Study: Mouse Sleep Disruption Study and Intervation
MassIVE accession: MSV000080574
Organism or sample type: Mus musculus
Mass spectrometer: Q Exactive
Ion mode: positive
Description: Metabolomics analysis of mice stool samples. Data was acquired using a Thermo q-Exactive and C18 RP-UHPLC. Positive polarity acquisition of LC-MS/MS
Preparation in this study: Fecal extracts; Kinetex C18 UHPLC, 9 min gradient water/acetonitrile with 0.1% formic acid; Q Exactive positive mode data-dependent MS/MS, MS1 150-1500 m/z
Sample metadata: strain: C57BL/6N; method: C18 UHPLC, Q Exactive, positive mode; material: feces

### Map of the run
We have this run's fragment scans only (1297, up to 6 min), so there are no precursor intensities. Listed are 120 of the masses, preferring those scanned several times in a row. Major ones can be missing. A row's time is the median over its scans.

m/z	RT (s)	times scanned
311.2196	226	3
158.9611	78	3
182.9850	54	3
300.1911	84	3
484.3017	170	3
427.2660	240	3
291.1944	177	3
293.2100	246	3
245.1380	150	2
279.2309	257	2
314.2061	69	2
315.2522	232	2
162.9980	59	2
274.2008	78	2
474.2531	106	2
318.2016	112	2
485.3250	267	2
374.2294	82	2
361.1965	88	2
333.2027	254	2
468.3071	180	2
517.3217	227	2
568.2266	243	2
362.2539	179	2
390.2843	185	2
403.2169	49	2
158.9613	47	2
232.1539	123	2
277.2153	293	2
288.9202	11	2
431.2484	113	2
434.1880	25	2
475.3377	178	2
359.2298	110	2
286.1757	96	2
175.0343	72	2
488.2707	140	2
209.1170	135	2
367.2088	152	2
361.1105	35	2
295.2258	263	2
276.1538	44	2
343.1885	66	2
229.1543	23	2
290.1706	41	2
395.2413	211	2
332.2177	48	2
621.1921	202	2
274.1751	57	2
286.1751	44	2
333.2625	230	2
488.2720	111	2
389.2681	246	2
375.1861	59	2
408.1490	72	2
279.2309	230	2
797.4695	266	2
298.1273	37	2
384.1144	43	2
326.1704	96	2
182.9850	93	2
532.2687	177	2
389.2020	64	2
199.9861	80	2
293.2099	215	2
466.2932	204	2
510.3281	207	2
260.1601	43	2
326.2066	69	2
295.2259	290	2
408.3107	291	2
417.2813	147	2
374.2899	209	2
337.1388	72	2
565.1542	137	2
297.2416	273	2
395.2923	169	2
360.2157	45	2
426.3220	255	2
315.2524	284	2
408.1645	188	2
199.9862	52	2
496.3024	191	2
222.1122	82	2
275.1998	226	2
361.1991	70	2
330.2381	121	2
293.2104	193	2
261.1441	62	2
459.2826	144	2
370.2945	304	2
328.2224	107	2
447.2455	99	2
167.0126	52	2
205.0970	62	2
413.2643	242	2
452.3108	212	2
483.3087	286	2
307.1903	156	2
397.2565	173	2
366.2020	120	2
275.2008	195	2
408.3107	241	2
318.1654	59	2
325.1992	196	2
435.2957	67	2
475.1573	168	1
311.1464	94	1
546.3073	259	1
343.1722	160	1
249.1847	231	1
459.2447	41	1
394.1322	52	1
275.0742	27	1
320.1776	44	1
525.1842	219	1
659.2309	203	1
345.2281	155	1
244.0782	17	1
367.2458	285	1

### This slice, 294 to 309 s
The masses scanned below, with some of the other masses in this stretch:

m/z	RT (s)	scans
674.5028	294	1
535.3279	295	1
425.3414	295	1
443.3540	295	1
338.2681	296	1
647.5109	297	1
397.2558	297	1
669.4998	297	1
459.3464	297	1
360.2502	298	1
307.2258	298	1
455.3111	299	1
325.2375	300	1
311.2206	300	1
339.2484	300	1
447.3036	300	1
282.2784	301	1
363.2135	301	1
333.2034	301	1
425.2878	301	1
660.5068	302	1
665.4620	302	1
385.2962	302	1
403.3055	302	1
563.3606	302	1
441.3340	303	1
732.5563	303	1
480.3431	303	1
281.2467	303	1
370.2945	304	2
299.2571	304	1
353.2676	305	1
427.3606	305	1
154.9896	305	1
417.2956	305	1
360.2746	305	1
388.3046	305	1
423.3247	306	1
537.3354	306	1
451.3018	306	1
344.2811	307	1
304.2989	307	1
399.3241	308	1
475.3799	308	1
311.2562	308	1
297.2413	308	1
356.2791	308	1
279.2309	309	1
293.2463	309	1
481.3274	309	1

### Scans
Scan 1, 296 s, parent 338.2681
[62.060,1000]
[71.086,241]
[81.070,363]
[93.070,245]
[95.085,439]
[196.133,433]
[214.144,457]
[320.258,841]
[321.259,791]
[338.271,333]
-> A weak lead: NAE 18:3;O, C20H35NO3, [M+H]+.
Peaks:
m/z 338.271 precursor
m/z 320.258 C20H34NO2+ loss of H2O
m/z 214.144 C11H20NO3+
m/z 196.133 C11H18NO2+
m/z 95.085 C7H11+
m/z 93.070 C7H9+
m/z 81.070 C6H9+
m/z 71.086 C5H11+
m/z 62.060 C2H8NO+

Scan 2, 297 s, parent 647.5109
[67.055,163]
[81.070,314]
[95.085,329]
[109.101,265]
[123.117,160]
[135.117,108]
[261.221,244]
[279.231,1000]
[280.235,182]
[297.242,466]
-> Best ion formula, uncertain: C36H71O9+. Another ion of the same compound would help confirm this.
Peaks:
m/z 297.242 C18H33O3+
m/z 279.231 C18H31O2+
m/z 261.221 C18H29O+
m/z 135.117 C10H15+
m/z 123.117 C9H15+
m/z 109.101 C8H13+
m/z 95.085 C7H11+
m/z 81.070 C6H9+
m/z 67.055 C5H7+

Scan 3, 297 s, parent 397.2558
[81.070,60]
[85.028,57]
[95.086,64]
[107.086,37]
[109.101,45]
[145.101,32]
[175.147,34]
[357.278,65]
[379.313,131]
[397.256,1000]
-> Ion C20H38NaO6+, likely [M+Na]+ of C20H38O6; structure open. Another ion of the same compound would help confirm this.
Peaks:
m/z 397.256 precursor
m/z 175.147 C13H19+
m/z 145.101 C11H13+
m/z 109.101 C8H13+
m/z 107.086 C8H11+
m/z 95.086 C7H11+
m/z 85.028 C4H5O2+
m/z 81.070 C6H9+

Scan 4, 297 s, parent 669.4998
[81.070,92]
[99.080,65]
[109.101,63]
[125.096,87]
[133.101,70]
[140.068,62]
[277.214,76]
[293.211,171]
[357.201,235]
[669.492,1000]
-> Fragments with one fitting formula: 133.101 C10H13+, 109.101 C8H13+, 81.070 C6H9+.

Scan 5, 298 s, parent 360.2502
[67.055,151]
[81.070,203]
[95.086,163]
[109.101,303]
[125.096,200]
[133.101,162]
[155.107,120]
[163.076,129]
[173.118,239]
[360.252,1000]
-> Comes out with scan 1, and the two masses fit one molecule, C20H35NO3, as [M+H]+ there and [M+Na]+ here. A weak lead: NAE 18:3;O, C20H35NO3, [M+Na]+. Another ion of the same compound would help confirm this.
Peaks:
m/z 360.252 precursor
m/z 173.118 C9H17O3+
m/z 163.076 C10H11O2+
m/z 155.107 C9H15O2+
m/z 133.101 C10H13+
m/z 125.096 C8H13O+
m/z 109.101 C8H13+
m/z 95.086 C7H11+
m/z 81.070 C6H9+
m/z 67.055 C5H7+

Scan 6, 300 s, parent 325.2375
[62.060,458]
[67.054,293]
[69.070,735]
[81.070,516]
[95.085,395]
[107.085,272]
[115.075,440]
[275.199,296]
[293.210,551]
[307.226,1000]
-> Ion C19H33O4+, likely [M+H]+ of C19H32O4; structure open.
Peaks:
m/z 307.226 C19H31O3+ loss of H2O
m/z 293.210 C18H29O3+ loss of CH4O
m/z 275.199 C18H27O2+
m/z 115.075 C6H11O2+
m/z 107.085 C8H11+
m/z 95.085 C7H11+
m/z 81.070 C6H9+
m/z 69.070 C5H9+
m/z 67.054 C5H7+

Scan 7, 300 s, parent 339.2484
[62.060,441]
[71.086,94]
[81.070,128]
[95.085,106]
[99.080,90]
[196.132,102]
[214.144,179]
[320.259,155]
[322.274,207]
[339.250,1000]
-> The ion is C18H36NaO4+.

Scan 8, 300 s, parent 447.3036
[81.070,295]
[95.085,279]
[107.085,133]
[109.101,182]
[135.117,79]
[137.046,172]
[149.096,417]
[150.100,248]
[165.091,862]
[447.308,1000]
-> Ion C25H44NaO5+, likely [M+Na]+ of C25H44O5; structure open. Another ion of the same compound would help confirm this.
Peaks:
m/z 447.308 precursor
m/z 165.091 C10H13O2+
m/z 149.096 C10H13O+
m/z 135.117 C10H15+
m/z 109.101 C8H13+
m/z 107.085 C8H11+
m/z 95.085 C7H11+
m/z 81.070 C6H9+

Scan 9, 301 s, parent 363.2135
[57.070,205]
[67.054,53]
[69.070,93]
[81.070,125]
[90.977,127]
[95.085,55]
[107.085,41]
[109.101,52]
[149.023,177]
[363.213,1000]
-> Best ion formula, uncertain: C19H32NaO5+. Another ion of the same compound would help confirm this.
Peaks:
m/z 363.213 precursor
m/z 149.023 C8H5O3+
m/z 109.101 C8H13+
m/z 107.085 C8H11+
m/z 95.085 C7H11+
m/z 81.070 C6H9+
m/z 69.070 C5H9+
m/z 67.054 C5H7+
m/z 57.070 C4H9+

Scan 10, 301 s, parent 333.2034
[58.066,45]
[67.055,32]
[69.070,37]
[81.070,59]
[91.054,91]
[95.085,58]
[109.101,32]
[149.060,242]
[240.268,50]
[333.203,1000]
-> Best ion formula, uncertain: C18H30NaO4+.
Peaks:
m/z 333.203 precursor
m/z 149.060 C9H9O2+
m/z 109.101 C8H13+
m/z 95.085 C7H11+
m/z 91.054 C7H7+
m/z 81.070 C6H9+
m/z 69.070 C5H9+
m/z 67.055 C5H7+

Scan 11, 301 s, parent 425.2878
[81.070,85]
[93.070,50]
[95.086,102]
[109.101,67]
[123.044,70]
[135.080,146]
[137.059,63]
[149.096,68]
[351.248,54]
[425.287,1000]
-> Ion C22H42NaO6+, likely [M+Na]+ of C22H42O6; structure open. Another ion of the same compound would help confirm this.
Peaks:
m/z 425.287 precursor
m/z 351.248 C19H36NaO4+ loss of C3H6O2
m/z 149.096 C10H13O+
m/z 137.059 C8H9O2+
m/z 135.080 C9H11O+
m/z 123.044 C7H7O2+
m/z 109.101 C8H13+
m/z 95.086 C7H11+
m/z 93.070 C7H9+
m/z 81.070 C6H9+

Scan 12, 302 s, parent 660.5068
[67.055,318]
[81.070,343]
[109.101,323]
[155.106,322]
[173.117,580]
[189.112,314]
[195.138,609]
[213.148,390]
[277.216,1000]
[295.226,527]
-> Best ion formula, uncertain: C36H70NO9+. Another ion of the same compound would help confirm this.
Peaks:
m/z 295.226 C18H31O3+
m/z 277.216 C18H29O2+
m/z 213.148 C12H21O3+
m/z 195.138 C12H19O2+
m/z 189.112 C9H17O4+
m/z 173.117 C9H17O3+
m/z 155.106 C9H15O2+
m/z 109.101 C8H13+
m/z 81.070 C6H9+
m/z 67.055 C5H7+

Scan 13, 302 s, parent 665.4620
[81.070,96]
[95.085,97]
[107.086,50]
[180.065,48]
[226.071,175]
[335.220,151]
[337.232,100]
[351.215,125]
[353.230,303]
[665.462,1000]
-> Best ion formula, uncertain: C36H66NaO9+. This scan alone may not settle the call.
Peaks:
m/z 665.462 precursor
m/z 107.086 C8H11+
m/z 95.085 C7H11+
m/z 81.070 C6H9+

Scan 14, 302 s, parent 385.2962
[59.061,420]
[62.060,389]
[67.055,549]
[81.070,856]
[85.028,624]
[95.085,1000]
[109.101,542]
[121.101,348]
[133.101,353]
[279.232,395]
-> Best ion formula, uncertain: C22H41O5+.
Peaks:
m/z 279.232 C18H31O2+
m/z 133.101 C10H13+
m/z 121.101 C9H13+
m/z 109.101 C8H13+
m/z 95.085 C7H11+
m/z 85.028 C4H5O2+
m/z 81.070 C6H9+
m/z 67.055 C5H7+

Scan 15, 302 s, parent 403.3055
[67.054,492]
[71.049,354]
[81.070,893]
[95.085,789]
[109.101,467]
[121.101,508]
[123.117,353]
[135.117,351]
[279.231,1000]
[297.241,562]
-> Elutes with scan 11, and together they fit one molecule, C22H42O6, as [M+Na]+ there and [M+H]+ here. The ion is then C22H43O6+.
Peaks:
m/z 297.241 C18H33O3+
m/z 135.117 C10H15+
m/z 123.117 C9H15+
m/z 121.101 C9H13+
m/z 109.101 C8H13+
m/z 95.085 C7H11+
m/z 81.070 C6H9+
m/z 71.049 C4H7O+
m/z 67.054 C5H7+

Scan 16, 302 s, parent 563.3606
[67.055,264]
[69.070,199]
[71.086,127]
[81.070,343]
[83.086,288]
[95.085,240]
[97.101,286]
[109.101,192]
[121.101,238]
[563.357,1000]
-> Ranked ion formulas (unconfirmed): C32H51O8+ 0.11. Fragments with one fitting formula: 121.101 C9H13+, 109.101 C8H13+, 97.101 C7H13+, 95.085 C7H11+, 83.086 C6H11+, 81.070 C6H9+, 71.086 C5H11+, 69.070 C5H9+, 67.055 C5H7+.

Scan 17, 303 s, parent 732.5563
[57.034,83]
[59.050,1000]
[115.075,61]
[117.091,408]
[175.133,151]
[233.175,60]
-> Ranked ion formulas (unconfirmed): C40H79NO8P+ 0.24. Fragments with one fitting formula: 59.050 C3H7O+, 57.034 C3H5O+.

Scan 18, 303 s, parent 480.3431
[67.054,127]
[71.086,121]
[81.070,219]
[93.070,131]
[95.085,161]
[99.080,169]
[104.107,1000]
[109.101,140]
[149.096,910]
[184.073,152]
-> Ion C24H51NO6P+, likely [M+H]+ of C24H50NO6P; structure open. This scan alone may not settle the call.
Peaks:
m/z 184.073 C5H15NO4P+
m/z 149.096 C10H13O+
m/z 109.101 C8H13+
m/z 104.107 C5H14NO+
m/z 99.080 C6H11O+
m/z 95.085 C7H11+
m/z 93.070 C7H9+
m/z 81.070 C6H9+
m/z 71.086 C5H11+
m/z 67.054 C5H7+

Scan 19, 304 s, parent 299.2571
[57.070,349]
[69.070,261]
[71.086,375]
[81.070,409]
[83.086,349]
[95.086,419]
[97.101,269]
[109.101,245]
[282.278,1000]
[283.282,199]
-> Ion C18H35O3+, likely [M+H]+ of C18H34O3; structure open.
Peaks:
m/z 109.101 C8H13+
m/z 97.101 C7H13+
m/z 95.086 C7H11+
m/z 83.086 C6H11+
m/z 81.070 C6H9+
m/z 71.086 C5H11+
m/z 69.070 C5H9+
m/z 57.070 C4H9+
Structure candidates for C18H34O3 [M+H]+, most likely first:
FA 18:1+1O, CCCCCCCCC1OC1CCCCCCCC(=O)O 0.08
not listed 0.92

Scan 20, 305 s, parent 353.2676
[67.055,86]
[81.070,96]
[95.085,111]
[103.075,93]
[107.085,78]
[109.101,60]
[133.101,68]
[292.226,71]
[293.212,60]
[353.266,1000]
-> Ion C21H37O4+, likely [M+H]+ of C21H36O4; structure open. This scan alone may not settle the call.
Peaks:
m/z 353.266 precursor
m/z 293.212 C18H29O3+ loss of C3H8O
m/z 133.101 C10H13+
m/z 109.101 C8H13+
m/z 107.085 C8H11+
m/z 103.075 C5H11O2+
m/z 95.085 C7H11+
m/z 81.070 C6H9+
m/z 67.055 C5H7+

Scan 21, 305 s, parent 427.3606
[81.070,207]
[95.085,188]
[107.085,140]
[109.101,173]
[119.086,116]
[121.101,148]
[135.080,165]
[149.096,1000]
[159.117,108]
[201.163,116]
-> Fragments with one fitting formula: 159.117 C12H15+, 121.101 C9H13+, 119.086 C9H11+, 109.101 C8H13+, 107.085 C8H11+, 95.085 C7H11+, 81.070 C6H9+.

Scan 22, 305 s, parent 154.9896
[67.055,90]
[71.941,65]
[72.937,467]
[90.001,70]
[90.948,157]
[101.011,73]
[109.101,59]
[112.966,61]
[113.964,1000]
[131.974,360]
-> Likely inorganic or metal-containing ion.

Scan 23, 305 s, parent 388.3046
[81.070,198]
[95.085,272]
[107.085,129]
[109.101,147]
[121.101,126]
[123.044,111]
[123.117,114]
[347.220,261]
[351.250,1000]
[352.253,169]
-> Best ion formula, uncertain: C21H42NO5+. Another ion of the same compound would help confirm this. Much of the strong signal is not assigned to this ion.

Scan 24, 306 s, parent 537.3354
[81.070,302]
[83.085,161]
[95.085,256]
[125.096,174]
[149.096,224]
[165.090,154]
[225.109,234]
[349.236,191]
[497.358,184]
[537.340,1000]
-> Best ion formula, uncertain: C28H50NaO8+. This scan alone may not settle the call.
Peaks:
m/z 537.340 precursor
m/z 225.109 C10H18NaO4+
m/z 165.090 C10H13O2+
m/z 149.096 C10H13O+
m/z 125.096 C8H13O+
m/z 95.085 C7H11+
m/z 83.085 C6H11+
m/z 81.070 C6H9+

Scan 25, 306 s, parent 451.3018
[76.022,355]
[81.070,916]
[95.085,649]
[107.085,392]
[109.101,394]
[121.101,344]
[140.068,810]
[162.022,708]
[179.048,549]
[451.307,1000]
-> Fragments with one fitting formula: 121.101 C9H13+, 109.101 C8H13+, 107.085 C8H11+, 95.085 C7H11+, 81.070 C6H9+.

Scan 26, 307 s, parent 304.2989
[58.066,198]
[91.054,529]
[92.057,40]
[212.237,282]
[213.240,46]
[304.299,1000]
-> Likely Benzododecinium, CCCCCCCCCCCC[N+](C)(C)Cc1ccccc1 or a close isomer (C21H38N, [M]+).
Peaks:
m/z 304.299 precursor
m/z 212.237 C14H30N+ loss of C7H8
m/z 91.054 C7H7+
m/z 58.066 C3H8N+

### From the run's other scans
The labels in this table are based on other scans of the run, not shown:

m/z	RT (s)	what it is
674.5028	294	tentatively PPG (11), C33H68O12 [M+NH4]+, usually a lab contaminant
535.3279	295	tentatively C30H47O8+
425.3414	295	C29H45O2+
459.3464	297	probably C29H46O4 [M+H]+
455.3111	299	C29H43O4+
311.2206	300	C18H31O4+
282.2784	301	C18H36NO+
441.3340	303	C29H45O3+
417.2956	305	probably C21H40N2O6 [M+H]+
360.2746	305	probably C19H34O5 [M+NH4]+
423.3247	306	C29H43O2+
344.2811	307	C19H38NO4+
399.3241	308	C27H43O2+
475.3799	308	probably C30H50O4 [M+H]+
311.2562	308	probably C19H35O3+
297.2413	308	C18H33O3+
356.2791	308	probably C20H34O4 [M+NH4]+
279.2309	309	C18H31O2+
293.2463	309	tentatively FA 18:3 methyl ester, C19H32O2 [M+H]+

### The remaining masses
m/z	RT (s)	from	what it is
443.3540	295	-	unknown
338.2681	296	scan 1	tentatively NAE 18:3;O, C20H35NO3 [M+H]+
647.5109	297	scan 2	tentatively C36H71O9+
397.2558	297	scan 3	probably C20H38O6 [M+Na]+
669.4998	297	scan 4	unknown
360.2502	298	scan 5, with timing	probably [M+Na]+ of the molecule that gives 338.2681 (tentatively NAE 18:3;O)
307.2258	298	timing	probably [M+H-H2O]+ of the molecule that gives 325.2375 (C19H32O4)
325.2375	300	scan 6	probably C19H32O4 [M+H]+
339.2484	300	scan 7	probably C18H36NaO4+
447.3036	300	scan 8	probably C25H44O5 [M+Na]+
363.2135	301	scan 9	tentatively C19H32NaO5+
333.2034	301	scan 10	tentatively C18H30NaO4+
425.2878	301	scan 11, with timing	probably [M+Na]+ of the molecule that gives 403.3055 (C22H42O6)
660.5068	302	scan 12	tentatively C36H70NO9+
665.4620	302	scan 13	tentatively C36H66NaO9+
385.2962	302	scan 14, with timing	probably [M+H-H2O]+ of the molecule that gives 403.3055 (C22H42O6)
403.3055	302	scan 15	probably C22H42O6 [M+H]+
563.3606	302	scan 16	unknown
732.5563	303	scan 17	unknown
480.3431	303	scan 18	probably C24H50NO6P [M+H]+
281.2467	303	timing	probably [M+H-H2O]+ of the molecule that gives 299.2571 (C18H34O3)
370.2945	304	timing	probably [M+NH4]+ of the molecule that gives 353.2676 (C21H36O4)
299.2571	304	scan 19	probably C18H34O3 [M+H]+
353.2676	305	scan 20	probably C21H36O4 [M+H]+
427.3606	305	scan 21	unknown
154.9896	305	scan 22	probably an inorganic or metal-containing ion
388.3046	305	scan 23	tentatively C21H42NO5+ (the spectrum may be mixed)
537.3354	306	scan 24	tentatively C28H50NaO8+
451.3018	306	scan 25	unknown
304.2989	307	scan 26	likely Benzododecinium or an isomer, C21H38N [M]+, usually a lab contaminant
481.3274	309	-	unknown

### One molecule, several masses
- At 296 s, 2 masses probably come from one molecule, tentatively NAE 18:3;O (C20H35NO3): 338.2681 [M+H]+ and 360.2502 [M+Na]+.
- At 300 s, 2 masses probably come from one molecule, C19H32O4: 325.2375 [M+H]+ and 307.2258 [M+H-H2O]+.
- At 302 s, 3 masses probably come from one molecule, C22H42O6: 403.3055 [M+H]+, 425.2878 [M+Na]+ and 385.2962 [M+H-H2O]+.
- At 304 s, 2 masses probably come from one molecule, C18H34O3: 299.2571 [M+H]+ and 281.2467 [M+H-H2O]+.
- At 305 s, 2 masses probably come from one molecule, C21H36O4: 353.2676 [M+H]+ and 370.2945 [M+NH4]+.